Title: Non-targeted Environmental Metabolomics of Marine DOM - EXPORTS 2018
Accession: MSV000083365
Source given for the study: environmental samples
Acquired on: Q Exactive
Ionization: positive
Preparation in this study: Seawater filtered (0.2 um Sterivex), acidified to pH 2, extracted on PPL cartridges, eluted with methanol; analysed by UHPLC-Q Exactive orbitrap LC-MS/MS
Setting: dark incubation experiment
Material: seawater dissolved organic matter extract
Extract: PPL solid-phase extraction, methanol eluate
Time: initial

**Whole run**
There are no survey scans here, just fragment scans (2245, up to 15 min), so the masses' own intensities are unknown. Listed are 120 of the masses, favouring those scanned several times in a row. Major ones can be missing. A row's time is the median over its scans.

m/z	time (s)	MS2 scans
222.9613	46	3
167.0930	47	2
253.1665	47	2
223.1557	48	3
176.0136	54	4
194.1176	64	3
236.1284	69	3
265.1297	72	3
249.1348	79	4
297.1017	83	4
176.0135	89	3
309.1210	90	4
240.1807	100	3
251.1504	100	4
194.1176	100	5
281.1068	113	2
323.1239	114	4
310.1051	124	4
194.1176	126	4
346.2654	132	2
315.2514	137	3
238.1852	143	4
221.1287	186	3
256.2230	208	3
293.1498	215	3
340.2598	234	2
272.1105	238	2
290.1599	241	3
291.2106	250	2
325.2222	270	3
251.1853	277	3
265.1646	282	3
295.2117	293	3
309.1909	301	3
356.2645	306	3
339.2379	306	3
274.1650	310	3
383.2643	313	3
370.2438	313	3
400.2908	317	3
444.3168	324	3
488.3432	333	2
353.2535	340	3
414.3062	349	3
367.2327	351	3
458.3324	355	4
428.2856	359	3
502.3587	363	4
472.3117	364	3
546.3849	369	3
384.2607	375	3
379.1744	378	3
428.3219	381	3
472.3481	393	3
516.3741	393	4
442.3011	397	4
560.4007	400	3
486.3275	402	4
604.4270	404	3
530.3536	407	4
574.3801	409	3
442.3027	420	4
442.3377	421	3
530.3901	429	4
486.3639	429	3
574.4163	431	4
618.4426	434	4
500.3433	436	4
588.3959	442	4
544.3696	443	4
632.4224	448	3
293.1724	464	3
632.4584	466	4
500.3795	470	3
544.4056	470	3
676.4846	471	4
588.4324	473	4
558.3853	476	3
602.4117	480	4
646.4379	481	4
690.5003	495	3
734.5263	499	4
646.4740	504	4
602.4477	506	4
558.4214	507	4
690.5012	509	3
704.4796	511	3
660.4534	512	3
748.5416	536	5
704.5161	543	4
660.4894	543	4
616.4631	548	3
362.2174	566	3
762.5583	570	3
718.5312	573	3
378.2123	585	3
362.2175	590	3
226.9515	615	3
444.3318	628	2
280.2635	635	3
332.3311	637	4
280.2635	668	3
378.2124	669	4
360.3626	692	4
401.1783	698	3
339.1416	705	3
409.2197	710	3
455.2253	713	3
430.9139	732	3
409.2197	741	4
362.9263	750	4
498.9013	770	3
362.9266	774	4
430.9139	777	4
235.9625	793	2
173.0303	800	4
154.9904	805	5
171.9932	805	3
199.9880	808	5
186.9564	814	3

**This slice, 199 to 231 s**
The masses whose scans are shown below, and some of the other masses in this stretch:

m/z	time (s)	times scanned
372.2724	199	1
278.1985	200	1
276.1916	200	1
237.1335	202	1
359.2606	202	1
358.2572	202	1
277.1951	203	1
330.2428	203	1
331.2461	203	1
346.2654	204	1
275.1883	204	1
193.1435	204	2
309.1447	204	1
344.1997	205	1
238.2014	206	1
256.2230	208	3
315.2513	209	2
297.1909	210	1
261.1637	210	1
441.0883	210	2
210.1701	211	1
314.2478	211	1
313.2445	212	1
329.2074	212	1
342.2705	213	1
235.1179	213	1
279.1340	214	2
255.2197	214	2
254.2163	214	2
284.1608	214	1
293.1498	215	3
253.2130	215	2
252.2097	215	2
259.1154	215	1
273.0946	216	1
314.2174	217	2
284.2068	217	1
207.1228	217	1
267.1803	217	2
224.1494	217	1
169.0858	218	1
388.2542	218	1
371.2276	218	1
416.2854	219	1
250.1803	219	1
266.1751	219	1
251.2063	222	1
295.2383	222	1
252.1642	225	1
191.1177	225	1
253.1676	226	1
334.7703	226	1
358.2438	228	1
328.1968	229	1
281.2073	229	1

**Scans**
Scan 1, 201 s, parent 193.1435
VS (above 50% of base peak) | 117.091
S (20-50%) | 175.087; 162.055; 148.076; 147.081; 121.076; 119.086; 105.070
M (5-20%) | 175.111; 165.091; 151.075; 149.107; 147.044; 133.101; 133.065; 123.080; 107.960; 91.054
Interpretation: Fragments with one fitting formula: 149.107 C9H13N2+, 121.076 C7H9N2+, 117.091 C6H13O2+.

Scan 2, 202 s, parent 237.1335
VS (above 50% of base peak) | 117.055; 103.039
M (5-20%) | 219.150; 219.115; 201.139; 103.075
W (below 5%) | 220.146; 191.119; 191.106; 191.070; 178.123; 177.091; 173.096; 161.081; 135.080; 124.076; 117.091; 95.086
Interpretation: Likely formula C10H20O6 ([M+H]+, ion C10H21O6+). Estimated probability 0.96. Class: Carboxylic acids and derivatives.
Annotated peaks: m/z 95.086 C7H11+ | m/z 103.039 C4H7O3+ | m/z 103.075 C5H11O2+ | m/z 117.055 C5H9O3+ | m/z 161.081 C7H13O4+ loss of C3H8O2

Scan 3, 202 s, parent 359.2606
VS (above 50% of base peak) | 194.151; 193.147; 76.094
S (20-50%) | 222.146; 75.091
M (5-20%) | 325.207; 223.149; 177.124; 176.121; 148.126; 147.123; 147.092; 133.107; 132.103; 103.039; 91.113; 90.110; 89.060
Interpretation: Fragments with one fitting formula: 147.092 C9H11N2+, 103.039 C4H7O3+, 89.060 C4H9O2+.

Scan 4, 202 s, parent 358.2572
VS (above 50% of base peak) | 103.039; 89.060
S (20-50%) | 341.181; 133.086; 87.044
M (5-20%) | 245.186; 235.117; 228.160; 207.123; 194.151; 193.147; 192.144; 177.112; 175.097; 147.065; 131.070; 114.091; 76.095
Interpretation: Fragments with one fitting formula: 147.065 C6H11O4+, 133.086 C6H13O3+, 131.070 C6H11O3+, 114.091 C6H12NO+, 103.039 C4H7O3+, 89.060 C4H9O2+, 87.044 C4H7O2+.

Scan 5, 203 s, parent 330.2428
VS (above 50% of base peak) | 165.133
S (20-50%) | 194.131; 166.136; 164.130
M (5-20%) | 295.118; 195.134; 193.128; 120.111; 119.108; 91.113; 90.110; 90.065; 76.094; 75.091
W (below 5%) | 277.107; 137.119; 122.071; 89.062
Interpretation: Ion formula probably C21H32NO2+. Much of the strong signal is not assigned to this ion.

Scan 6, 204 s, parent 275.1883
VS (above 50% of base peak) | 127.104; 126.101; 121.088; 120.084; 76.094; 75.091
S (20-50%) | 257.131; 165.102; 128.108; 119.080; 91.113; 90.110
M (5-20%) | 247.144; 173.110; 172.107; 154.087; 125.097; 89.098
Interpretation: Fragments with one fitting formula: 165.102 C9H13N2O+.

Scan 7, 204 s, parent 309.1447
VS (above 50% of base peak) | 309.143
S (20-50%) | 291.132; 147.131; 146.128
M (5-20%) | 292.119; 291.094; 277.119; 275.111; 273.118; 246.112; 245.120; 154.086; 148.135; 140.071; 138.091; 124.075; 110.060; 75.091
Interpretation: Ion formula probably C15H21N2O5+. Estimated probability 0.68.
Annotated peaks: m/z 75.091 C3H11N2+ | m/z 110.060 C6H8NO+ | m/z 124.075 C7H10NO+ | m/z 138.091 C8H12NO+ | m/z 140.071 C7H10NO2+ | m/z 154.086 C8H12NO2+ | m/z 246.112 C14H16NO3+ loss of CH5NO2 | m/z 277.119 C14H17N2O4+ loss of CH4O | m/z 292.119 C15H18NO5+ loss of NH3 | m/z 309.143 C15H21N2O5+ precursor

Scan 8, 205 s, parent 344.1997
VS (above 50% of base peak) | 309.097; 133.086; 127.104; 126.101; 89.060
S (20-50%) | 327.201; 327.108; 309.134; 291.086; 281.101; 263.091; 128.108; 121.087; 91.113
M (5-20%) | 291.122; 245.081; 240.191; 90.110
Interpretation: Fragments with one fitting formula: 133.086 C6H13O3+, 89.060 C4H9O2+.

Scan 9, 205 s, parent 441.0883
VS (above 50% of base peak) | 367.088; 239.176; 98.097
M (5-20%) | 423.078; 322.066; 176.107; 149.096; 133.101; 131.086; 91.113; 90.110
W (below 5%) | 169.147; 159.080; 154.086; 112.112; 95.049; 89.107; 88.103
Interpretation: Mass differences fit C2H2O3 to 367.088. Fragments with one fitting formula: 149.096 C10H13O+, 133.101 C10H13+, 131.086 C10H11+, 98.097 C6H12N+.

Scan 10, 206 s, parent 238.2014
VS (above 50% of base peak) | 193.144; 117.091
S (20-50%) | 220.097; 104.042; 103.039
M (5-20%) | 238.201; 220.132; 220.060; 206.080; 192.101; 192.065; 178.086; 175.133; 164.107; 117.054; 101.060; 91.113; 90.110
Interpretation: Ion formula probably C11H28NO4+. Estimated probability 0.55.
Annotated peaks: m/z 101.060 C5H9O2+ | m/z 103.039 C4H7O3+ | m/z 117.054 C5H9O3+ | m/z 117.091 C6H13O2+ | m/z 175.133 C9H19O3+ | m/z 193.144 C9H21O4+ loss of C2H7N | m/z 238.201 C11H28NO4+ precursor

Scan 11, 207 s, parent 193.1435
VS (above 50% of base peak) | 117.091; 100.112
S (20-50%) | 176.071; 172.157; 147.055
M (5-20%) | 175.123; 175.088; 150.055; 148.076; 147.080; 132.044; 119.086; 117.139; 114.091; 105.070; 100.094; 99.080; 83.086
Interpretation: Ion formula C9H21O4+; adduct and structure open. A better scan would help confirm this. Much of the strong signal is not assigned to this ion.

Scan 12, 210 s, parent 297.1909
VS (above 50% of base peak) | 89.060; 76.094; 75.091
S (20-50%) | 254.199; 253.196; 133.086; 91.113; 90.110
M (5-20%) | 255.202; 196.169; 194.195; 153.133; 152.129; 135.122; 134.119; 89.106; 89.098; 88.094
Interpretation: Ion formula C13H29O7+; adduct and structure open. A better scan would help confirm this. Much of the strong signal is not assigned to this ion.

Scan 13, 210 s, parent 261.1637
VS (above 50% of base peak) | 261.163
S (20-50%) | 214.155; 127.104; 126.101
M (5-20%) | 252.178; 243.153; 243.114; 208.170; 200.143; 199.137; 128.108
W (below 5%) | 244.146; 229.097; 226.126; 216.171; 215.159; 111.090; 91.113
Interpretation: Mass differences fit H2O to 243.153.

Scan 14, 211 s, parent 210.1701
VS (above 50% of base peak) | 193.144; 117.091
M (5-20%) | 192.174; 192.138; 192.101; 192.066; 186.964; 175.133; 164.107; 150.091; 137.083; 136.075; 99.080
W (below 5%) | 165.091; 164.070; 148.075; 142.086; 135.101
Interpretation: Likely formula C9H20O4 ([M+NH4]+, ion C9H24NO4+). Estimated probability 0.89. Class: Organooxygen compounds. A better scan would help confirm this.
Annotated peaks: m/z 99.080 C6H11O+ | m/z 117.091 C6H13O2+ | m/z 135.101 C6H15O3+ loss of C3H9NO | m/z 175.133 C9H19O3+ loss of H2O + NH3 | m/z 193.144 C9H21O4+ loss of NH3

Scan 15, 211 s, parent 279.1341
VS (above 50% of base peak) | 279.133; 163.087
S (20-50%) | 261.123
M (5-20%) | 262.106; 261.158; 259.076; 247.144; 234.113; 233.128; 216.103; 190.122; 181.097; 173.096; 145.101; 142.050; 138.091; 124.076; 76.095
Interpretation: Ion formula probably C14H19N2O4+. Estimated probability 0.89.
Annotated peaks: m/z 124.076 C7H10NO+ | m/z 138.091 C8H12NO+ | m/z 142.050 C6H8NO3+ | m/z 145.101 C11H13+ | m/z 163.087 C9H11N2O+ | m/z 173.096 C12H13O+ | m/z 181.097 C9H13N2O2+ loss of C5H6O2 | m/z 190.122 C12H16NO+ loss of C2H3NO3 | m/z 216.103 C13H14NO2+ loss of CH5NO2 | m/z 233.128 C13H17N2O2+ loss of CH2O2 | m/z 234.113 C13H16NO3+ loss of CH3NO | m/z 261.123 C14H17N2O3+ loss of H2O | m/z 279.133 C14H19N2O4+ precursor

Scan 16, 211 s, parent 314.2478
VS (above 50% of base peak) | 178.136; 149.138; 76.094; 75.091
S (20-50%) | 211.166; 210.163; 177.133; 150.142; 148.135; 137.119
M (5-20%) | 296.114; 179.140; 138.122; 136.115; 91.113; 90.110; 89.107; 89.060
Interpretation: Fragments with one fitting formula: 89.060 C4H9O2+.

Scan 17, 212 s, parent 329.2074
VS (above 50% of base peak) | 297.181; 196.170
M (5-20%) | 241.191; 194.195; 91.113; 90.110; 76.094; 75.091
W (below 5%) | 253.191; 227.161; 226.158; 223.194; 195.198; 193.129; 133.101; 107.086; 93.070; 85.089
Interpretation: Mass differences fit CH4O to 297.181. Formula candidates: C16H29N2O5+ 0.28.

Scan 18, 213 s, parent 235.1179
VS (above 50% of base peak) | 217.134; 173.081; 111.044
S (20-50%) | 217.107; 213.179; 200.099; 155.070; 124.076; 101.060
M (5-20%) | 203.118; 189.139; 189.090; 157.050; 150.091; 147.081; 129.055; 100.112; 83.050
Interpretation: Likely formula C10H18O6 ([M+H]+, ion C10H19O6+). Estimated probability 0.96.
Ranked candidates for C10H18O6 [M+H]+: 6-[2-(2-hydroxyethoxy)ethoxy]-6-oxohexanoic acid, O=C(O)CCCCC(=O)OCCOCCO (0.10) | bis(2-hydroxyethyl) hexanedioate, O=C(CCCCC(=O)OCCO)OCCO (0.04) | none of these (0.86)
Annotated peaks: m/z 83.050 C5H7O+ | m/z 101.060 C5H9O2+ | m/z 111.044 C6H7O2+ | m/z 129.055 C6H9O3+ | m/z 155.070 C8H11O3+ | m/z 157.050 C7H9O4+ | m/z 173.081 C8H13O4+ loss of C2H6O2 | m/z 217.107 C10H17O5+ loss of H2O

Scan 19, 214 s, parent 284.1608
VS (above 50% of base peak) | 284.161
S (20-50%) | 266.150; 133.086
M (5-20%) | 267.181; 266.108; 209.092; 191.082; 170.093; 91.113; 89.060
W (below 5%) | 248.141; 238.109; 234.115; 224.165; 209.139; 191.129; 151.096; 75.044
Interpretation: Ion formula C13H22N3O4+; adduct and structure open. Estimated probability 0.91.
Annotated peaks: m/z 75.044 C3H7O2+ | m/z 89.060 C4H9O2+ | m/z 133.086 C6H13O3+ | m/z 151.096 C6H15O4+ | m/z 170.093 C7H12N3O2+ | m/z 191.082 C10H11N2O2+ | m/z 191.129 C9H19O4+ loss of C4H3N3 | m/z 209.092 C10H13N2O3+ loss of C3H9NO | m/z 266.150 C13H20N3O3+ loss of H2O | m/z 284.161 C13H22N3O4+ precursor

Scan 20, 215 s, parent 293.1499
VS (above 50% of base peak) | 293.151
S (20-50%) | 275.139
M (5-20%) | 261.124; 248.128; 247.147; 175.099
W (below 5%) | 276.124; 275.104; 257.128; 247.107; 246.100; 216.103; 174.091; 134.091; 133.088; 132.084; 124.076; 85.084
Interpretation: Likely formula C15H20N2O4 ([M+H]+, ion C15H21N2O4+). Estimated probability 0.73.
Ranked candidates for C15H20N2O4 [M+H]+: Bripiodionen, CC(C)C1OC(=C2C(=O)C(CC(N)=O)N=C2O)C=CC1C (0.06) | Epiderstatin, CC1CC(C)C(O)=NC1=CC(=O)CC1CC(=O)N=C(O)C1 (0.05) | none of these (0.89)
Annotated peaks: m/z 124.076 C7H10NO+ | m/z 174.091 C11H12NO+ | m/z 175.099 C11H13NO+• | m/z 216.103 C13H14NO2+ loss of C2H7NO2 | m/z 248.128 C14H18NO3+ loss of CH3NO | m/z 257.128 C15H17N2O2+ loss of 2 H2O | m/z 261.124 C14H17N2O3+ loss of CH4O | m/z 275.139 C15H19N2O3+ loss of H2O | m/z 293.151 C15H21N2O4+ precursor

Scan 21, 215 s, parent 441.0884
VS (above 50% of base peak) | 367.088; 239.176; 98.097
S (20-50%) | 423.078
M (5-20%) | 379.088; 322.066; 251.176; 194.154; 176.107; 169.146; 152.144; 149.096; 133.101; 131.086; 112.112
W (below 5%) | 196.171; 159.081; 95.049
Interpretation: Mass differences fit H2O to 423.078, C2H2O3 to 367.088. Fragments with one fitting formula: 152.144 C10H18N+, 149.096 C10H13O+, 133.101 C10H13+, 131.086 C10H11+, 112.112 C7H14N+, 98.097 C6H12N+.

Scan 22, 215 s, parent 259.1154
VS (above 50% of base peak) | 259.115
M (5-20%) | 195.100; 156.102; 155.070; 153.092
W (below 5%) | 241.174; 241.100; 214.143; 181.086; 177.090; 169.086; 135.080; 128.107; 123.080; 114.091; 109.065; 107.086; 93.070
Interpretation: Mass differences fit CH2O2 + H2O to 195.100. Fragments with one fitting formula: 156.102 C8H14NO2+, 135.080 C9H11O+, 128.107 C7H14NO+, 123.080 C8H11O+, 114.091 C6H12NO+, 109.065 C7H9O+, 107.086 C8H11+, 93.070 C7H9+.

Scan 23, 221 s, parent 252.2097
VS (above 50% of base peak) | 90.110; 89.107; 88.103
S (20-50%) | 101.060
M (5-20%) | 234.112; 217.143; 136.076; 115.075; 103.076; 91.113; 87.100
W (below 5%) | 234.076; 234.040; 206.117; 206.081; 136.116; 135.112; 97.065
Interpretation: Not annotated.

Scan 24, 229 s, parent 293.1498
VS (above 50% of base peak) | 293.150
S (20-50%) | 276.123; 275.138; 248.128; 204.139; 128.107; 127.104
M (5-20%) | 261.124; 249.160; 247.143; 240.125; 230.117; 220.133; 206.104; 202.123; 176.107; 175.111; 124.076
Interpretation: Ion formula C15H21N2O4+; adduct and structure open. Estimated probability 0.98.
Ranked candidates for C15H20N2O4 [M+H]+: Bripiodionen, CC(C)C1OC(=C2C(=O)C(CC(N)=O)N=C2O)C=CC1C (0.16) | Epiderstatin, CC1CC(C)C(O)=NC1=CC(=O)CC1CC(=O)N=C(O)C1 (0.13) | CC1CC(C)C(O)=C(C(=N)CC2CC(=O)NC(=O)C2)C1=O (0.04) | none of these (0.67)
Annotated peaks: m/z 124.076 C7H10NO+ | m/z 128.107 C7H14NO+ | m/z 175.111 C12H15O+ | m/z 176.107 C11H14NO+ | m/z 202.123 C13H16NO+ loss of C2H5NO3 | m/z 204.139 C13H18NO+ loss of C2H3NO3 | m/z 220.133 C13H18NO2+ loss of C2H3NO2 | m/z 230.117 C14H16NO2+ loss of CH5NO2 | m/z 240.125 C15H16N2O+• | m/z 247.143 C14H19N2O2+ loss of CH2O2 | m/z 248.128 C14H18NO3+ loss of CH3NO | m/z 249.160 C14H21N2O2+ loss of CO2 | m/z 261.124 C14H17N2O3+ loss of CH4O | m/z 276.123 C15H18NO4+ loss of NH3 | m/z 293.150 C15H21N2O4+ precursor

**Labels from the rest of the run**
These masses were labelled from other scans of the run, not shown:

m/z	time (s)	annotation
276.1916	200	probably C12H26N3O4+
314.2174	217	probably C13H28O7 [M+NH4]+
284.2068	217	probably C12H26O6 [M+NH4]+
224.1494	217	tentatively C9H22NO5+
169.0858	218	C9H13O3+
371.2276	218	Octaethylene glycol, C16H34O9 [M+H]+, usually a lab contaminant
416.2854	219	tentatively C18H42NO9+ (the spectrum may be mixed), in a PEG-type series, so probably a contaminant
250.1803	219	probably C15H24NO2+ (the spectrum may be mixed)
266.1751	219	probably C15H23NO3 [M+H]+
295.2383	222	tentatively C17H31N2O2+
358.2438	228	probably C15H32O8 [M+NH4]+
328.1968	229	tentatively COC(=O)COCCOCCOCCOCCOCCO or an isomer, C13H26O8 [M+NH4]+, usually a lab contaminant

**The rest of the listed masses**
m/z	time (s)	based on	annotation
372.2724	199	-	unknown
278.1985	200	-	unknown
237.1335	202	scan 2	probably C10H20O6 [M+H]+
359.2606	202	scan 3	unknown
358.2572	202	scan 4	unknown
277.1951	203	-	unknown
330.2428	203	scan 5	tentatively C21H32NO2+ (the spectrum may be mixed)
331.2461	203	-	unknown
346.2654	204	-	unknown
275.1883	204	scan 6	unknown
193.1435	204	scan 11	probably C9H21O4+ (the spectrum may be mixed)
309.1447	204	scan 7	tentatively C15H21N2O5+
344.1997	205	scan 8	unknown
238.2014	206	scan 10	tentatively C11H28NO4+
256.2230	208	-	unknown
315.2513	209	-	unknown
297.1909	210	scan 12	probably C13H29O7+ (the spectrum may be mixed)
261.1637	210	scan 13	unknown
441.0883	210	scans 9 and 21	unknown
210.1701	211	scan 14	probably C9H20O4 [M+NH4]+
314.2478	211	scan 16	unknown
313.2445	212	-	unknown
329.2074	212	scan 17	unknown
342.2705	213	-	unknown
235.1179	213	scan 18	probably C10H18O6 [M+H]+
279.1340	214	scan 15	tentatively C14H19N2O4+
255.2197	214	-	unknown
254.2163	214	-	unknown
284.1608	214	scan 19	C13H22N3O4+
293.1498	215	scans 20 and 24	probably C15H20N2O4 [M+H]+
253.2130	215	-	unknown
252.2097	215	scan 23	unknown
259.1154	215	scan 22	unknown
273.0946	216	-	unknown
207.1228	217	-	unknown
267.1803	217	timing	probably [M+H]+ of the molecule that gives 284.2068 (C12H26O6)
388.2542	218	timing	probably [M+NH4]+ of the molecule that gives 371.2276 (Octaethylene glycol), usually a lab contaminant
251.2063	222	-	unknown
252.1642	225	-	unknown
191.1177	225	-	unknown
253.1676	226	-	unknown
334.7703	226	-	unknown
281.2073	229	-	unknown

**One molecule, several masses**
- At 217 s, 2 masses probably come from one molecule, C12H26O6: 284.2068 [M+NH4]+ and 267.1803 [M+H]+.
- At 218 s, 2 masses probably come from one molecule, Octaethylene glycol (C16H34O9), usually a lab contaminant: 371.2276 [M+H]+ and 388.2542 [M+NH4]+.